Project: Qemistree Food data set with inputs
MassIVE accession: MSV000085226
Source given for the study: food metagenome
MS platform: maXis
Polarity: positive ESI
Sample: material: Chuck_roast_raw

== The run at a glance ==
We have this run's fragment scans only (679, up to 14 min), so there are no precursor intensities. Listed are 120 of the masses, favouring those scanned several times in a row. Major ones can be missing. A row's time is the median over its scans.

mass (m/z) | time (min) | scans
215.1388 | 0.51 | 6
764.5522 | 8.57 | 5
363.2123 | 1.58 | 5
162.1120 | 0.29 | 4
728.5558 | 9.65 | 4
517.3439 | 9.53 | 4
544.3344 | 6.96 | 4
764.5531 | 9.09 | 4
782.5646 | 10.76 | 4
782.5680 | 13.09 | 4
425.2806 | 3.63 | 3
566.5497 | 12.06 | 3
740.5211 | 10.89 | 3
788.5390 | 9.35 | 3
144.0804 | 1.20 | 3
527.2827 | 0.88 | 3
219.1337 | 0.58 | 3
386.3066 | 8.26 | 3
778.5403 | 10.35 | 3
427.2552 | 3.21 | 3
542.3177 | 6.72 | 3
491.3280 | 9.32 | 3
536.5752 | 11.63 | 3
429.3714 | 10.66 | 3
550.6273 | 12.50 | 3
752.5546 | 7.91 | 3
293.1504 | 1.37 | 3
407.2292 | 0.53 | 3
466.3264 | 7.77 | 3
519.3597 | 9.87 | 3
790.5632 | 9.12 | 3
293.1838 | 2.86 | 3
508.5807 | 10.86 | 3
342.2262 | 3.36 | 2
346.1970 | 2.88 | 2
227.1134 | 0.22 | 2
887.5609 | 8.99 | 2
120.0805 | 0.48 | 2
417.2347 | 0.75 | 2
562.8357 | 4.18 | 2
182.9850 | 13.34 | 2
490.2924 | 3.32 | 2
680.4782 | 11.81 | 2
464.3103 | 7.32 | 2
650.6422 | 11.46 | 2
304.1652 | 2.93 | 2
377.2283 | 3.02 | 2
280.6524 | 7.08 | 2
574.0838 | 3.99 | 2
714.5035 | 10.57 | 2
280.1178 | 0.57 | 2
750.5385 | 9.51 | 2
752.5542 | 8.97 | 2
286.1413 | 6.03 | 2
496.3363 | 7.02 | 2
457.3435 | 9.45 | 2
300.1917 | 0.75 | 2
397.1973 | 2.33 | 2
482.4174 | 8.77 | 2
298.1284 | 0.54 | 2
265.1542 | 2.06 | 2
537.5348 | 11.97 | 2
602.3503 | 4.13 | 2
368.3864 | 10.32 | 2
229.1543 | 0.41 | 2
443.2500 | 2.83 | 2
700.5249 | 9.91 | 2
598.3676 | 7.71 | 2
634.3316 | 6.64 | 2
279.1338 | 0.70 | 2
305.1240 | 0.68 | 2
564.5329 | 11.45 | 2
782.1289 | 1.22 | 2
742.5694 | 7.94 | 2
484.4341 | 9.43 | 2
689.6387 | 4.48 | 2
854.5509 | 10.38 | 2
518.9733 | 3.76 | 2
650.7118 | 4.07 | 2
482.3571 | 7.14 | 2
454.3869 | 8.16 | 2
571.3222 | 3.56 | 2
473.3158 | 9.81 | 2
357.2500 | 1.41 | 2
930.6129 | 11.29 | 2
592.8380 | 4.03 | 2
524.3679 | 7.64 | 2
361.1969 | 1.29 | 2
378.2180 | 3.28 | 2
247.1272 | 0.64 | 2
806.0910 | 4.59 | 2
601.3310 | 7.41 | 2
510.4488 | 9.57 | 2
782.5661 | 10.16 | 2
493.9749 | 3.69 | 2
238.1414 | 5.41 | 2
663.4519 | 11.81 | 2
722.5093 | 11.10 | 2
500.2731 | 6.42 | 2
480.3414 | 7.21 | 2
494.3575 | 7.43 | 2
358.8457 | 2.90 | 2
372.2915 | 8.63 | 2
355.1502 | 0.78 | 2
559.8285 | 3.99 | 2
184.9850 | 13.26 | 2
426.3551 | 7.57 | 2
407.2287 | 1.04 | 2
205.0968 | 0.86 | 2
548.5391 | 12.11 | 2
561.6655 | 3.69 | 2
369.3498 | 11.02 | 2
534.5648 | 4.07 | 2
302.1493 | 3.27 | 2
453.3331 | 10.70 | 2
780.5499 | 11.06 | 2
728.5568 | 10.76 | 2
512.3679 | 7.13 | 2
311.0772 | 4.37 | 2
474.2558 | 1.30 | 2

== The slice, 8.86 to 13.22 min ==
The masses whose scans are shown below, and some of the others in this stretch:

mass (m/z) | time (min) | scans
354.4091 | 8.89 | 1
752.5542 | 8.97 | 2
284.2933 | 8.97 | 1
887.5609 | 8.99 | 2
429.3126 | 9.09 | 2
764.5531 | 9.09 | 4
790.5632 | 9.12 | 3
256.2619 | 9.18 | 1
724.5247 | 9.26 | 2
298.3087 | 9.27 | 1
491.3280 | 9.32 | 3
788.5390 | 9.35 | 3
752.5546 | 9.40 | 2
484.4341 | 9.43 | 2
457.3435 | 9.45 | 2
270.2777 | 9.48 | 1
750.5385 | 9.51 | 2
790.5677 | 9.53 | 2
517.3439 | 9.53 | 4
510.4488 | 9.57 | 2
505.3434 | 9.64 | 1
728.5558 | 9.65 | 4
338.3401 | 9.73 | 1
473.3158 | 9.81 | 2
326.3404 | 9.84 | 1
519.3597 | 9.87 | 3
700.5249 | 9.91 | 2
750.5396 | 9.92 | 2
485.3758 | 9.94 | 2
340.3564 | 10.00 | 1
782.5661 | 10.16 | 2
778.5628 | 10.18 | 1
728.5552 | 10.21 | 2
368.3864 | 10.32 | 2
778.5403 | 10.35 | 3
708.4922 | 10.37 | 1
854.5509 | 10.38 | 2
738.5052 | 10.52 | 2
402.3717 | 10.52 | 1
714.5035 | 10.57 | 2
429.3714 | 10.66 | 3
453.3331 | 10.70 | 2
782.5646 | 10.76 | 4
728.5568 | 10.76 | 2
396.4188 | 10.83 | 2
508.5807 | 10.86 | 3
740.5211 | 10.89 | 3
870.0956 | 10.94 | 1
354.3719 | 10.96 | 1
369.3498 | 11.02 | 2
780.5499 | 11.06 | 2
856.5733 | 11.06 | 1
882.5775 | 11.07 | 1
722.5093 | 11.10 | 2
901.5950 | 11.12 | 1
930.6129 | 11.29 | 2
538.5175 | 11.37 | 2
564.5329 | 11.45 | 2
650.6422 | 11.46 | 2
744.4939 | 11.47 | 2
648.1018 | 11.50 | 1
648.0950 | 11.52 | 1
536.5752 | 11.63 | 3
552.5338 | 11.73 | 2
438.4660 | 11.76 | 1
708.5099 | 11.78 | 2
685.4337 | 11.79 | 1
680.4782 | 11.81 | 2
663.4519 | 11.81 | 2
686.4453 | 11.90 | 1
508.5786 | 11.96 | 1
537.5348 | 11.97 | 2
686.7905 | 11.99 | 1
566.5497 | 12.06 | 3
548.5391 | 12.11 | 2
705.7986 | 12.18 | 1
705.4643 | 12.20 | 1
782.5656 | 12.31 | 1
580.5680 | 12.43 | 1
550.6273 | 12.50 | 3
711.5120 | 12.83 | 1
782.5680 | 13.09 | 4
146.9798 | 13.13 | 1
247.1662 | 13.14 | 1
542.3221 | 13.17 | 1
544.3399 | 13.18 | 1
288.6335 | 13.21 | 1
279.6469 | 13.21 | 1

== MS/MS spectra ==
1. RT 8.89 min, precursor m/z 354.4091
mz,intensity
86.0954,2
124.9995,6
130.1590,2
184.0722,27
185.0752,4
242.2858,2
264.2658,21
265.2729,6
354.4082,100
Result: Fragments with one fitting formula: 130.1590 C8H20N+, 86.0954 C5H12N+.

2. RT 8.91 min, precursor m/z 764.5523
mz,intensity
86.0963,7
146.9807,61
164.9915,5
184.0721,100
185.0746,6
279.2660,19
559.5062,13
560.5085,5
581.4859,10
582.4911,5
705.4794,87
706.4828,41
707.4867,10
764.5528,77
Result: Ion formula probably C42H80NNaO7P+.
Annotated peaks: 86.0963 = C5H12N+ | 146.9807 = C2H5NaO4P+ | 164.9915 = C2H7NaO5P+ | 705.4794 = C39H71NaO7P+ (C3H9N lost) | 764.5528 = precursor

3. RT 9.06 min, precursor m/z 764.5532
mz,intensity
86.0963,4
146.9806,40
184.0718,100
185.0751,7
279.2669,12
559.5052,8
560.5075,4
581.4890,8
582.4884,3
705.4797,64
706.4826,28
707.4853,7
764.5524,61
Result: Ion formula probably C42H80NNaO7P+.
Annotated peaks: 86.0963 = C5H12N+ | 146.9806 = C2H5NaO4P+ | 705.4797 = C39H71NaO7P+ (C3H9N lost) | 764.5524 = precursor

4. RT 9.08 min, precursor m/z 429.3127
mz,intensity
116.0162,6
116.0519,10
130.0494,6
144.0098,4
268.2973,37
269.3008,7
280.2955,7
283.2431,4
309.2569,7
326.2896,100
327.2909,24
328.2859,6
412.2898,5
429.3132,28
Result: Likely formula C23H44N2O3S ([M+H]+, ion C23H45N2O3S+).
Annotated peaks: 116.0162 = C4H6NOS+ | 116.0519 = C5H10NS+ | 130.0494 = C5H8NO3+ | 144.0098 = C5H6NO2S+ | 268.2973 = C18H38N+ | 280.2955 = C19H38N+ | 309.2569 = C20H37S+ | 326.2896 = C20H40NS+ | 412.2898 = C23H42NO3S+ (NH3 lost) | 429.3132 = precursor
Ranked candidates for C23H44N2O3S [M+H]+: CCCCCCCCCCCCCCCCCC1NC(C(=O)NCC(=O)O)CS1 (in silico) 10% | CCCCCCCCC=CCCCCCCCCNC(CS)C(=O)NCC(=O)O (in silico) 7% | none of these 83%

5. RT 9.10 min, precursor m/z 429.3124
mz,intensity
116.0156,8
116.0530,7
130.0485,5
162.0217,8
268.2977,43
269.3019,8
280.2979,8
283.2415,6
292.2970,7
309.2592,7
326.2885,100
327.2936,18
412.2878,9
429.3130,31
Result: Likely formula C23H44N2O3S ([M+H]+, ion C23H45N2O3S+).
Annotated peaks: 116.0156 = C4H6NOS+ | 116.0530 = C5H10NS+ | 130.0485 = C5H8NO3+ | 162.0217 = C5H8NO3S+ | 268.2977 = C18H38N+ | 280.2979 = C19H38N+ | 292.2970 = C20H38N+ | 309.2592 = C20H37S+ | 326.2885 = C20H40NS+ | 412.2878 = C23H42NO3S+ (NH3 lost) | 429.3130 = precursor
Ranked candidates for C23H44N2O3S [M+H]+: CCCCCCCCCCCCCCCCCC1NC(C(=O)NCC(=O)O)CS1 (in silico) 10% | CCCCCCCCC=CCCCCCCCCNC(CS)C(=O)NCC(=O)O (in silico) 7% | none of these 83%

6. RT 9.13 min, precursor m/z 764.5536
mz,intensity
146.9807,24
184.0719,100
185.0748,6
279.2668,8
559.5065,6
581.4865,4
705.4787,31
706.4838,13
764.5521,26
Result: Ion formula probably C42H80NNaO7P+.
Annotated peaks: 146.9807 = C2H5NaO4P+ | 705.4787 = C39H71NaO7P+ (C3H9N lost) | 764.5521 = precursor

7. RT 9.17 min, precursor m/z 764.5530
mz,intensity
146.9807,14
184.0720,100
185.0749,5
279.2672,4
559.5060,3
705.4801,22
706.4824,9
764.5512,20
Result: Ion formula probably C42H80NNaO7P+.
Annotated peaks: 146.9807 = C2H5NaO4P+ | 705.4801 = C39H71NaO7P+ (C3H9N lost) | 764.5512 = precursor

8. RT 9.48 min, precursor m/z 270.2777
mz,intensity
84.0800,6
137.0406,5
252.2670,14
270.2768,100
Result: Likely formula C17H35NO ([M+H]+, ion C17H36NO+).
Annotated peaks: 84.0800 = C5H10N+ | 252.2670 = C17H34N+ (H2O lost) | 270.2768 = precursor

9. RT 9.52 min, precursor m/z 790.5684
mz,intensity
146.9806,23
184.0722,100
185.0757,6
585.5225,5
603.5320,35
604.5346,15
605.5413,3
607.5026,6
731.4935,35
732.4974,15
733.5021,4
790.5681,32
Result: Mass differences fit C3H9N to 731.4935. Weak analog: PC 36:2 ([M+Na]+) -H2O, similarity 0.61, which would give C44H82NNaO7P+.

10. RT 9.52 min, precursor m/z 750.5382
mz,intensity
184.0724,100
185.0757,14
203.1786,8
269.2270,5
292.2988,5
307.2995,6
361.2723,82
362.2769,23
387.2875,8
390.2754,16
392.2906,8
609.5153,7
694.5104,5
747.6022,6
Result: Ion formula C43H77NO7P+; adduct and structure open. This scan alone may not settle the call.
Annotated peaks: 184.0724 = C5H15NO4P+ | 203.1786 = C15H23+ | 269.2270 = C20H29+ | 292.2988 = C20H38N+ | 307.2995 = C21H39O+ | 361.2723 = C23H37O3+ | 387.2875 = C25H39O3+ | 694.5104 = C40H73NO6P+ (C3H4O lost)

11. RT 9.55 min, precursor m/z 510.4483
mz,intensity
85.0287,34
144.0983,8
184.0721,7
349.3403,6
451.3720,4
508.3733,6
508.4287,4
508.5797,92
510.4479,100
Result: Ion formula probably C31H60NO4+. This scan alone may not settle the call.

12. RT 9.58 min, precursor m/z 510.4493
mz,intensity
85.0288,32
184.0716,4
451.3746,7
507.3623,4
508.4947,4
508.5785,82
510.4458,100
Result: Ion formula probably C31H60NO4+.

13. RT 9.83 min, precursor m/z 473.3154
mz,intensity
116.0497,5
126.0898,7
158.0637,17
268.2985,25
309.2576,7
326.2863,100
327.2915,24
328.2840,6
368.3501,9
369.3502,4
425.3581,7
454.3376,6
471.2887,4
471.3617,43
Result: Ion formula C29H46O3P+; adduct and structure open. This scan alone may not settle the call. Much of the strong signal is not assigned to this ion.

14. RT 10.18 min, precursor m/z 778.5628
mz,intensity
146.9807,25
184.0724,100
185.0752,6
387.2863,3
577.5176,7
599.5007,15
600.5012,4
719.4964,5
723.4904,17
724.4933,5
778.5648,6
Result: Ion formula probably C43H82NNaO7P+.
Annotated peaks: 146.9807 = C2H5NaO4P+ | 719.4964 = C40H73NaO7P+ (C3H9N lost) | 778.5648 = precursor

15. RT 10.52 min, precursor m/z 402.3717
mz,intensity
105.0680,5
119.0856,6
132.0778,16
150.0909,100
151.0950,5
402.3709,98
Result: Likely formula C27H47NO ([M+H]+, ion C27H48NO+).
Annotated peaks: 105.0680 = C8H9+ | 119.0856 = C9H11+ | 150.0909 = C9H12NO+ | 402.3709 = precursor
Ranked candidates for C27H47NO [M+H]+: N-octadecyl-3-phenylpropanamide, CCCCCCCCCCCCCCCCCCNC(=O)CCc1ccccc1 18% | CCCCCCCCCCCCCCCCCCNC(=O)c1ccc(CC)cc1 (in silico) 11% | none of these 71%

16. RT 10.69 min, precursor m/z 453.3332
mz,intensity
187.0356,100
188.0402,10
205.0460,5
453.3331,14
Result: Ion formula probably C28H46NaO3+.
Annotated peaks: 187.0356 = C9H8NaO3+ | 453.3331 = precursor
Ranked candidates for C28H46O3 [M+Na]+: Cc1c(O)cc2c(c1C=O)OC(C)(CCCC(C)CCCC(C)CCCC(C)C)CC2 11% | Cc1cc(O)c(C=O)c2c1OC(C)(CCCC(C)CCCC(C)CCCC(C)C)CC2 10% | CC(=O)c1c(O)ccc2c1OC(C)(CCCC(C)CCCC(C)CCCC(C)C)CC2 6% | CC(=O)c1cc2c(cc1O)OC(C)(CCCC(C)CCCC(C)CCCC(C)C)CC2 4% | none of these 69%

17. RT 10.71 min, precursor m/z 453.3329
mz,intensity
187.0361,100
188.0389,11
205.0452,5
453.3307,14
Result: Ion formula probably C28H46NaO3+.
Ranked candidates for C28H46O3 [M+Na]+: Cc1c(O)cc2c(c1C=O)OC(C)(CCCC(C)CCCC(C)CCCC(C)C)CC2 11% | Cc1cc(O)c(C=O)c2c1OC(C)(CCCC(C)CCCC(C)CCCC(C)C)CC2 10% | CC(=O)c1c(O)ccc2c1OC(C)(CCCC(C)CCCC(C)CCCC(C)C)CC2 6% | CC(=O)c1cc2c(cc1O)OC(C)(CCCC(C)CCCC(C)CCCC(C)C)CC2 4% | none of these 69%

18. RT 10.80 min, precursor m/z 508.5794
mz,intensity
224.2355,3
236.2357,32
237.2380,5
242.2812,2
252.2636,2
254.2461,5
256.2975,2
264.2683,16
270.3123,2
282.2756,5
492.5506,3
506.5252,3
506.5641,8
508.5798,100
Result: Ion formula probably C35H74N+. This scan alone may not settle the call.

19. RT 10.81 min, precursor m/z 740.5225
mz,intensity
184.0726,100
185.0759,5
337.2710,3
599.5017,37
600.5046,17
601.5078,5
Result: Ion formula C41H75NO8P+; adduct and structure open.
Annotated peaks: 184.0726 = C5H15NO4P+ | 599.5017 = C39H67O4+

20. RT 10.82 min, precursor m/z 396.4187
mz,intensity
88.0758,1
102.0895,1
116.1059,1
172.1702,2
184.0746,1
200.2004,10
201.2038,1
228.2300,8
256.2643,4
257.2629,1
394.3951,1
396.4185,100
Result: Likely formula C26H53NO ([M+H]+, ion C26H54NO+).
Annotated peaks: 88.0758 = C4H10NO+ | 102.0895 = C5H12NO+ | 116.1059 = C6H14NO+ | 172.1702 = C10H22NO+ | 200.2004 = C12H26NO+ | 228.2300 = C14H30NO+ | 256.2643 = C16H34NO+ | 396.4185 = precursor
Ranked candidates for C26H53NO [M+H]+: N-dodecyltetradecanamide, CCCCCCCCCCCCCC(=O)NCCCCCCCCCCCC 14% | N-tetradecyldodecanamide, CCCCCCCCCCCCCCNC(=O)CCCCCCCCCCC 13% | none of these 73%

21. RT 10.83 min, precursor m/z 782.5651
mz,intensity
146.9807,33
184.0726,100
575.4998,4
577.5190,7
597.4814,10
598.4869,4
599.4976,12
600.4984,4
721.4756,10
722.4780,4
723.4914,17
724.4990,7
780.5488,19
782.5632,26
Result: Ion formula probably C44H81NO8P+. Class: Glycerophospholipids.
Annotated peaks: 184.0726 = C5H15NO4P+ | 577.5190 = C37H69O4+ | 723.4914 = C41H72O8P+ (C3H9N lost) | 782.5632 = precursor

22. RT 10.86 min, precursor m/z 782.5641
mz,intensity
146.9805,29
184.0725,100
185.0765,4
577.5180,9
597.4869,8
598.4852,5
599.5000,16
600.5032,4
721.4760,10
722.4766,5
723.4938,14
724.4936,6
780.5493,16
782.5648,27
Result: Ion formula probably C44H81NO8P+.
Annotated peaks: 184.0725 = C5H15NO4P+ | 577.5180 = C37H69O4+ | 723.4938 = C41H72O8P+ (C3H9N lost) | 724.4936 = C40H71NO8P+ (C4H10 lost) | 782.5648 = precursor

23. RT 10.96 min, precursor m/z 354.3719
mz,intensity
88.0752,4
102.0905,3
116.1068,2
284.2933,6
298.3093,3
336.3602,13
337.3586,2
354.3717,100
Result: Likely formula C23H47NO ([M+H]+, ion C23H48NO+).
Annotated peaks: 88.0752 = C4H10NO+ | 102.0905 = C5H12NO+ | 116.1068 = C6H14NO+ | 284.2933 = C18H38NO+ (C5H10 lost) | 298.3093 = C19H40NO+ (C4H8 lost) | 336.3602 = C23H46N+ (H2O lost) | 354.3717 = precursor

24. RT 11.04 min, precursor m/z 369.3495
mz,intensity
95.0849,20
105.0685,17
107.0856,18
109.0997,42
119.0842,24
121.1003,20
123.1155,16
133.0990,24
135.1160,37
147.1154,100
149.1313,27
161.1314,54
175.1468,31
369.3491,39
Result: Ion formula C27H45+; adduct and structure open. Class: Steroids and steroid derivatives.
Annotated peaks: 95.0849 = C7H11+ | 105.0685 = C8H9+ | 107.0856 = C8H11+ | 109.0997 = C8H13+ | 119.0842 = C9H11+ | 121.1003 = C9H13+ | 123.1155 = C9H15+ | 133.0990 = C10H13+ | 135.1160 = C10H15+ | 147.1154 = C11H15+ | 149.1313 = C11H17+ | 161.1314 = C12H17+ | 175.1468 = C13H19+ | 369.3491 = precursor

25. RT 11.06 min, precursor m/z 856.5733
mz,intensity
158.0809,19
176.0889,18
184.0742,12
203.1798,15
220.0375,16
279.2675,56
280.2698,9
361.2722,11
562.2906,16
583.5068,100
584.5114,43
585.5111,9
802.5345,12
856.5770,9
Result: Not annotated.

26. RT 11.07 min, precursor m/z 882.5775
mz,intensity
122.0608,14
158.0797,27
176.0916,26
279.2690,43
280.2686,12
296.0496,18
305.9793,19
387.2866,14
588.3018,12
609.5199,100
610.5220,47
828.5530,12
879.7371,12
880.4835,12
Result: Mass differences fit 3 H2O to 828.5530.

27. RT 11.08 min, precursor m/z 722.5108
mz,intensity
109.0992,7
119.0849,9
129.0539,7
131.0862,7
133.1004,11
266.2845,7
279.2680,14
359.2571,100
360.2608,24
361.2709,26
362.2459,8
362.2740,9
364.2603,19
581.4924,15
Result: Ion formula C41H73NO7P+; adduct and structure open.
Annotated peaks: 109.0992 = C8H13+ | 119.0849 = C9H11+ | 129.0539 = C6H9O3+ | 131.0862 = C10H11+ | 133.1004 = C10H13+ | 266.2845 = C18H36N+ | 279.2680 = C19H35O+ | 359.2571 = C23H35O3+ | 361.2709 = C23H37O3+ | 581.4924 = C39H65O3+

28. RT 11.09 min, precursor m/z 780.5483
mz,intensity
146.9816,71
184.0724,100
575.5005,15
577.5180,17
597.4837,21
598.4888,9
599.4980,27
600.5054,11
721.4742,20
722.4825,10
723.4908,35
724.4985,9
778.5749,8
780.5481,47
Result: Ion formula probably C42H80NNaO8P+.
Annotated peaks: 146.9816 = C2H5NaO4P+ | 721.4742 = C39H71NaO8P+ (C3H9N lost) | 723.4908 = C39H73NaO8P+ (C3H7N lost) | 780.5481 = precursor

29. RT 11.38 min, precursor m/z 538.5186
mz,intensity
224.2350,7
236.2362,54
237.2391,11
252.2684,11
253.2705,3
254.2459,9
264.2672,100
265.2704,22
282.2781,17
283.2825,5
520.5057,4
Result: ceramide; Cer 34:1;O2; C34H67NO3; [M+H]+.
Annotated peaks: 224.2350 = C15H30N+ | 236.2362 = C16H30N+ | 252.2684 = C17H34N+ | 254.2459 = C16H32NO+ | 264.2672 = C18H34N+ | 282.2781 = C18H36NO+ | 520.5057 = C34H66NO2+ (H2O lost)

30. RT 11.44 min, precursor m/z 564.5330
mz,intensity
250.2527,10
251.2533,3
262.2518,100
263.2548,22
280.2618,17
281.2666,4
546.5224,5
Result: Likely formula C36H69NO3 ([M+H]+, ion C36H70NO3+).
Annotated peaks: 250.2527 = C17H32N+ | 262.2518 = C18H32N+ | 280.2618 = C18H34NO+ | 546.5224 = C36H68NO2+ (H2O lost)

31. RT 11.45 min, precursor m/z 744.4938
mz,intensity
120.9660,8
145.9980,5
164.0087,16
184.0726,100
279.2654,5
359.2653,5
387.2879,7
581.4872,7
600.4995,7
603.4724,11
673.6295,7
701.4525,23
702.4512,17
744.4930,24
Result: Ion formula C41H72NNaO7P+; adduct and structure open.
Annotated peaks: 603.4724 = C39H64NaO3+ | 701.4525 = C39H67NaO7P+ (C2H5N lost) | 702.4512 = C38H66NNaO7P+ (C3H6 lost) | 744.4930 = precursor

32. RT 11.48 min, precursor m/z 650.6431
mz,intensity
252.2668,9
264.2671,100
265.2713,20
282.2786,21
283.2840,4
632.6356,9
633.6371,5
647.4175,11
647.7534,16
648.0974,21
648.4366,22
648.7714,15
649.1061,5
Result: Lipid: Cer 18:1;O2/24:0 (C42H83NO3, [M+H]+). Double-bond positions are not determined.
Annotated peaks: 252.2668 = C17H34N+ | 264.2671 = C18H34N+ | 282.2786 = C18H36NO+ | 632.6356 = C42H82NO2+ (H2O lost)

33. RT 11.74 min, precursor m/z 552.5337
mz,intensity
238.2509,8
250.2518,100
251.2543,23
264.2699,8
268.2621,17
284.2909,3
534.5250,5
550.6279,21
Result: Likely formula C35H69NO3 ([M+H]+, ion C35H70NO3+).
Annotated peaks: 238.2509 = C16H32N+ | 250.2518 = C17H32N+ | 264.2699 = C18H34N+ | 268.2621 = C17H34NO+ | 534.5250 = C35H68NO2+ (H2O lost)

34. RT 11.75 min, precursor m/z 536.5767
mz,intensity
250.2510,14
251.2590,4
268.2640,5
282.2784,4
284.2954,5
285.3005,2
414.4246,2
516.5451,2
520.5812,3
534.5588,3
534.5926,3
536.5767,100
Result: Ion formula probably C36H74NO+.
Annotated peaks: 250.2510 = C17H32N+ | 268.2640 = C17H34NO+ | 282.2784 = C18H36NO+ | 284.2954 = C18H38NO+ | 536.5767 = precursor
Ranked candidates for C36H73NO [M+H]+: N-octadecyloctadecanamide, CCCCCCCCCCCCCCCCCCNC(=O)CCCCCCCCCCCCCCCCC 46% | none of these 54%

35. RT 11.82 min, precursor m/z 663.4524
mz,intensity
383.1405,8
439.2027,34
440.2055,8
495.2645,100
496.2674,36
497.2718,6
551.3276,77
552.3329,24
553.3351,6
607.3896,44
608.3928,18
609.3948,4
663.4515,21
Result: [M+H]+, C42H63O4P, CC(C)(C)c1cc(C(C)(C)C)ccc1OP(=O)(Oc1ccc(C(C)(C)C)cc1C(C)(C)C)Oc1ccc(C(C)(C)C)cc1C(C)(C)C, Tris(2,4-di-tert-butylphenyl)phosphate [level 2].
Annotated peaks: 383.1405 = C22H24O4P+ | 439.2027 = C26H32O4P+ | 495.2645 = C30H40O4P+ | 551.3276 = C34H48O4P+ | 607.3896 = C38H56O4P+ (C4H8 lost) | 663.4515 = precursor

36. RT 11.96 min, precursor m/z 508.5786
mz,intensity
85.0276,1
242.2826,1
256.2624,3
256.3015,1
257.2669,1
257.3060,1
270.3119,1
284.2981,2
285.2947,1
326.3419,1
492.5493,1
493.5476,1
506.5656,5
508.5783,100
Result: Ion formula probably C35H74N+.

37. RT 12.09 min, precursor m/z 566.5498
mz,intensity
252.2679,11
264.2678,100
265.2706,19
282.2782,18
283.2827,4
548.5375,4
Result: Cer 18:1;O2/18:0, C36H71NO3, [M+H]+; ceramide by its class-specific fragments.
Annotated peaks: 252.2679 = C17H34N+ | 264.2678 = C18H34N+ | 282.2782 = C18H36NO+ | 548.5375 = C36H70NO2+ (H2O lost)

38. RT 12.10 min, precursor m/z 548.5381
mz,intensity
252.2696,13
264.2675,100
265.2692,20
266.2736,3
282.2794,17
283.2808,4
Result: Appears at about the same time as scan 37, and together they fit one molecule, C36H71NO3, as [M+H]+ there and [M+H-H2O]+ here. The fragments point to ceramide: Cer 18:1;O2/18:0, C36H71NO3, [M+H-H2O]+.
Annotated peaks: 252.2696 = C17H34N+ | 264.2675 = C18H34N+ | 282.2794 = C18H36NO+

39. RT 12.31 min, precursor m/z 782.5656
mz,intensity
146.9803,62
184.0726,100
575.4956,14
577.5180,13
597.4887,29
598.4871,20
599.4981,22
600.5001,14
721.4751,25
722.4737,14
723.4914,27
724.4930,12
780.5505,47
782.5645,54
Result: Ion formula probably C42H82NNaO8P+.
Annotated peaks: 146.9803 = C2H5NaO4P+ | 723.4914 = C39H73NaO8P+ (C3H9N lost) | 782.5645 = precursor

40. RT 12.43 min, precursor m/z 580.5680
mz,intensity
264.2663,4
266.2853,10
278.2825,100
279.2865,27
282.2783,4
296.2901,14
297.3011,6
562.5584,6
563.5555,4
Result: Tentatively the lipid Cer 37:1;O2 (C37H73NO3, [M+H]+).
Annotated peaks: 266.2853 = C18H36N+ | 278.2825 = C19H36N+ | 282.2783 = C18H36NO+ | 562.5584 = C37H72NO2+ (H2O lost)

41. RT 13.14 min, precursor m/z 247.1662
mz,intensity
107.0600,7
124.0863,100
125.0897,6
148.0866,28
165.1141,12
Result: Ion formula probably C12H19N6+.
Annotated peaks: 107.0600 = C6H7N2+ | 124.0863 = C6H10N3+ | 148.0866 = C8H10N3+ (C4H9N3 lost) | 165.1141 = C8H13N4+ (C4H6N2 lost)

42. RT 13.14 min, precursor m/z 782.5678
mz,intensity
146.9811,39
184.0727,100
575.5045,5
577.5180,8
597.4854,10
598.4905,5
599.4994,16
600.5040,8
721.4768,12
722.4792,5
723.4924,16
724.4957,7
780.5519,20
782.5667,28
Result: Ion formula probably C44H81NO8P+. Class: Glycerophospholipids.
Annotated peaks: 184.0727 = C5H15NO4P+ | 575.5045 = C37H67O4+ | 577.5180 = C37H69O4+ | 723.4924 = C41H72O8P+ (C3H9N lost) | 782.5667 = precursor

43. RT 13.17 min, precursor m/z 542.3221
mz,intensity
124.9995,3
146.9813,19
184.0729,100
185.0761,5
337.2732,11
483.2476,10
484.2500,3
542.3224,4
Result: Ion formula probably C26H50NNaO7P+.
Annotated peaks: 146.9813 = C2H5NaO4P+ | 483.2476 = C23H41NaO7P+ (C3H9N lost) | 542.3224 = precursor

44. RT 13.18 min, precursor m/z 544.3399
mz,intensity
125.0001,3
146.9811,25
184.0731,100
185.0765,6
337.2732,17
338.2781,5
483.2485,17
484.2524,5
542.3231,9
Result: Lipid LPC 20:4 (C28H50NO7P, [M+H]+); chains and positions are not fixed.
Annotated peaks: 337.2732 = C21H37O3+

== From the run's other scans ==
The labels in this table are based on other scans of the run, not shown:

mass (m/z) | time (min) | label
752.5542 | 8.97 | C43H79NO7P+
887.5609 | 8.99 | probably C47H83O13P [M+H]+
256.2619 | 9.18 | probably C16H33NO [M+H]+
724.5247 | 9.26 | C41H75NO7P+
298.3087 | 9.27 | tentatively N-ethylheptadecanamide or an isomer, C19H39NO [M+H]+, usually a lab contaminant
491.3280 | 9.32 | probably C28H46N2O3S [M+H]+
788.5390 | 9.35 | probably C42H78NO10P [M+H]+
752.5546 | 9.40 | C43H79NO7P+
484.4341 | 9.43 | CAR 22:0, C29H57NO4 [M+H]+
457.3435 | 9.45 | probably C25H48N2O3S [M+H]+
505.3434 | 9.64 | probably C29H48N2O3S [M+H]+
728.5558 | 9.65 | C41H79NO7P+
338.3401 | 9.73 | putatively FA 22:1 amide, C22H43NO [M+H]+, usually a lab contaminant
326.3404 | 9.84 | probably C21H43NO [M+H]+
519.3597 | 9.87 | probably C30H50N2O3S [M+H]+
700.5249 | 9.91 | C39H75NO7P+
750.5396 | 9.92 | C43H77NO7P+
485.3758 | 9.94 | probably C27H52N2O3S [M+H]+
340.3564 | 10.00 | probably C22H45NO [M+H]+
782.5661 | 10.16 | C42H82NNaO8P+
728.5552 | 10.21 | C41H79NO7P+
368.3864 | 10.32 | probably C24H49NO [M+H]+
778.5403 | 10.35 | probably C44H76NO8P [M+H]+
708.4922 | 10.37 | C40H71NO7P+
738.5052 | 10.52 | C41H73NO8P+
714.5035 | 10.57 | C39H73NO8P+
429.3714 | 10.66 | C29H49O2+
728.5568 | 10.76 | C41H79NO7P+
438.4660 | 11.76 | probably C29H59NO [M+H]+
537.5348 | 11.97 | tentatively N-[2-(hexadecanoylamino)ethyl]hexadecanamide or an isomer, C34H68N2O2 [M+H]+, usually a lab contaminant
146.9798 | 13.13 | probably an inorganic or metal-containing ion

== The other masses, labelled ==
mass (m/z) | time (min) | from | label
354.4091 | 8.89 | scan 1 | unknown
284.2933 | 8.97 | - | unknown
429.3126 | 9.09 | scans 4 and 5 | probably C23H44N2O3S [M+H]+
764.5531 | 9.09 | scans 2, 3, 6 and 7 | tentatively C42H80NNaO7P+
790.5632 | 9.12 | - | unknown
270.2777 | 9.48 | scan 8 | probably C17H35NO [M+H]+
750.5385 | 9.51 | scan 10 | probably C43H77NO7P+
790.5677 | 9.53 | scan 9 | unknown
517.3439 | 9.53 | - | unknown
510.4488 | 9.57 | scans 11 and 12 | tentatively C31H60NO4+
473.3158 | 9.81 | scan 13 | probably C29H46O3P+ (the spectrum may be mixed)
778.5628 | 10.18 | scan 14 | tentatively C43H82NNaO7P+
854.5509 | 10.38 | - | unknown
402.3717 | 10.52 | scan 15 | probably C27H47NO [M+H]+
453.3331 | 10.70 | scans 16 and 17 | tentatively C28H46NaO3+
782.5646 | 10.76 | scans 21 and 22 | tentatively C44H81NO8P+
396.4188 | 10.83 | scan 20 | probably C26H53NO [M+H]+
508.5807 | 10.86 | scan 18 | tentatively C35H74N+
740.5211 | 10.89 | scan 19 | C41H75NO8P+
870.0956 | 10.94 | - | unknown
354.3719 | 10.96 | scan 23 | probably C23H47NO [M+H]+
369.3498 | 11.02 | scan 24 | C27H45+
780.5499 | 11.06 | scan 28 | tentatively C42H80NNaO8P+
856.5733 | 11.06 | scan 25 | unknown
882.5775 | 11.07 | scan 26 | unknown
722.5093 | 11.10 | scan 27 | C41H73NO7P+
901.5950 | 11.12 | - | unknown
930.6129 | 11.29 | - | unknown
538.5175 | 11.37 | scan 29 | Cer 34:1;O2, C34H67NO3 [M+H]+
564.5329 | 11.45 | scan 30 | probably C36H69NO3 [M+H]+
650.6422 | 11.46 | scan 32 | Cer 18:1;O2/24:0, C42H83NO3 [M+H]+
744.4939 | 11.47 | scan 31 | C41H72NNaO7P+
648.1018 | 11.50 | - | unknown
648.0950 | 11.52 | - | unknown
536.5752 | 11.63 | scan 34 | tentatively C36H74NO+
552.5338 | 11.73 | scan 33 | probably C35H69NO3 [M+H]+
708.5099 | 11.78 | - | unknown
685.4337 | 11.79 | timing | probably [M+Na]+ of the molecule that gives 663.4519 (putatively Tris(2,4-di-tert-butylphenyl)phosphate), usually a lab contaminant
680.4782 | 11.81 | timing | probably [M+NH4]+ of the molecule that gives 663.4519 (putatively Tris(2,4-di-tert-butylphenyl)phosphate), usually a lab contaminant
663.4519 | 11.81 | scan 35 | putatively Tris(2,4-di-tert-butylphenyl)phosphate, C42H63O4P [M+H]+, usually a lab contaminant
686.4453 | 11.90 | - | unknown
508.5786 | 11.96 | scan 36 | tentatively C35H74N+
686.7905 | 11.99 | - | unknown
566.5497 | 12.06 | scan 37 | Cer 18:1;O2/18:0, C36H71NO3 [M+H]+
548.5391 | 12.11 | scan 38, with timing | probably [M+H-H2O]+ of the molecule that gives 566.5497 (Cer 18:1;O2/18:0)
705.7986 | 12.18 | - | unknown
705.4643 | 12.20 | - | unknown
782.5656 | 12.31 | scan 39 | tentatively C42H82NNaO8P+
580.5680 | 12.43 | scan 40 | tentatively Cer 37:1;O2, C37H73NO3 [M+H]+
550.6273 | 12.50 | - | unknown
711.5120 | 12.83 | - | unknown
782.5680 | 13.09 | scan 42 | tentatively C44H81NO8P+
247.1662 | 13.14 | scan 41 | tentatively C12H19N6+
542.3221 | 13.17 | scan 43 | tentatively C26H50NNaO7P+
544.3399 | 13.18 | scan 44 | LPC 20:4, C28H50NO7P [M+H]+
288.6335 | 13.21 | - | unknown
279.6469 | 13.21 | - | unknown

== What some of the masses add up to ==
- At 11.81 min, 3 masses probably come from one molecule, putatively Tris(2,4-di-tert-butylphenyl)phosphate (C42H63O4P), usually a lab contaminant: 663.4519 [M+H]+, 685.4337 [M+Na]+ and 680.4782 [M+NH4]+.
- At 12.06 min, 2 masses probably come from one molecule, Cer 18:1;O2/18:0 (C36H71NO3): 566.5497 [M+H]+ and 548.5391 [M+H-H2O]+.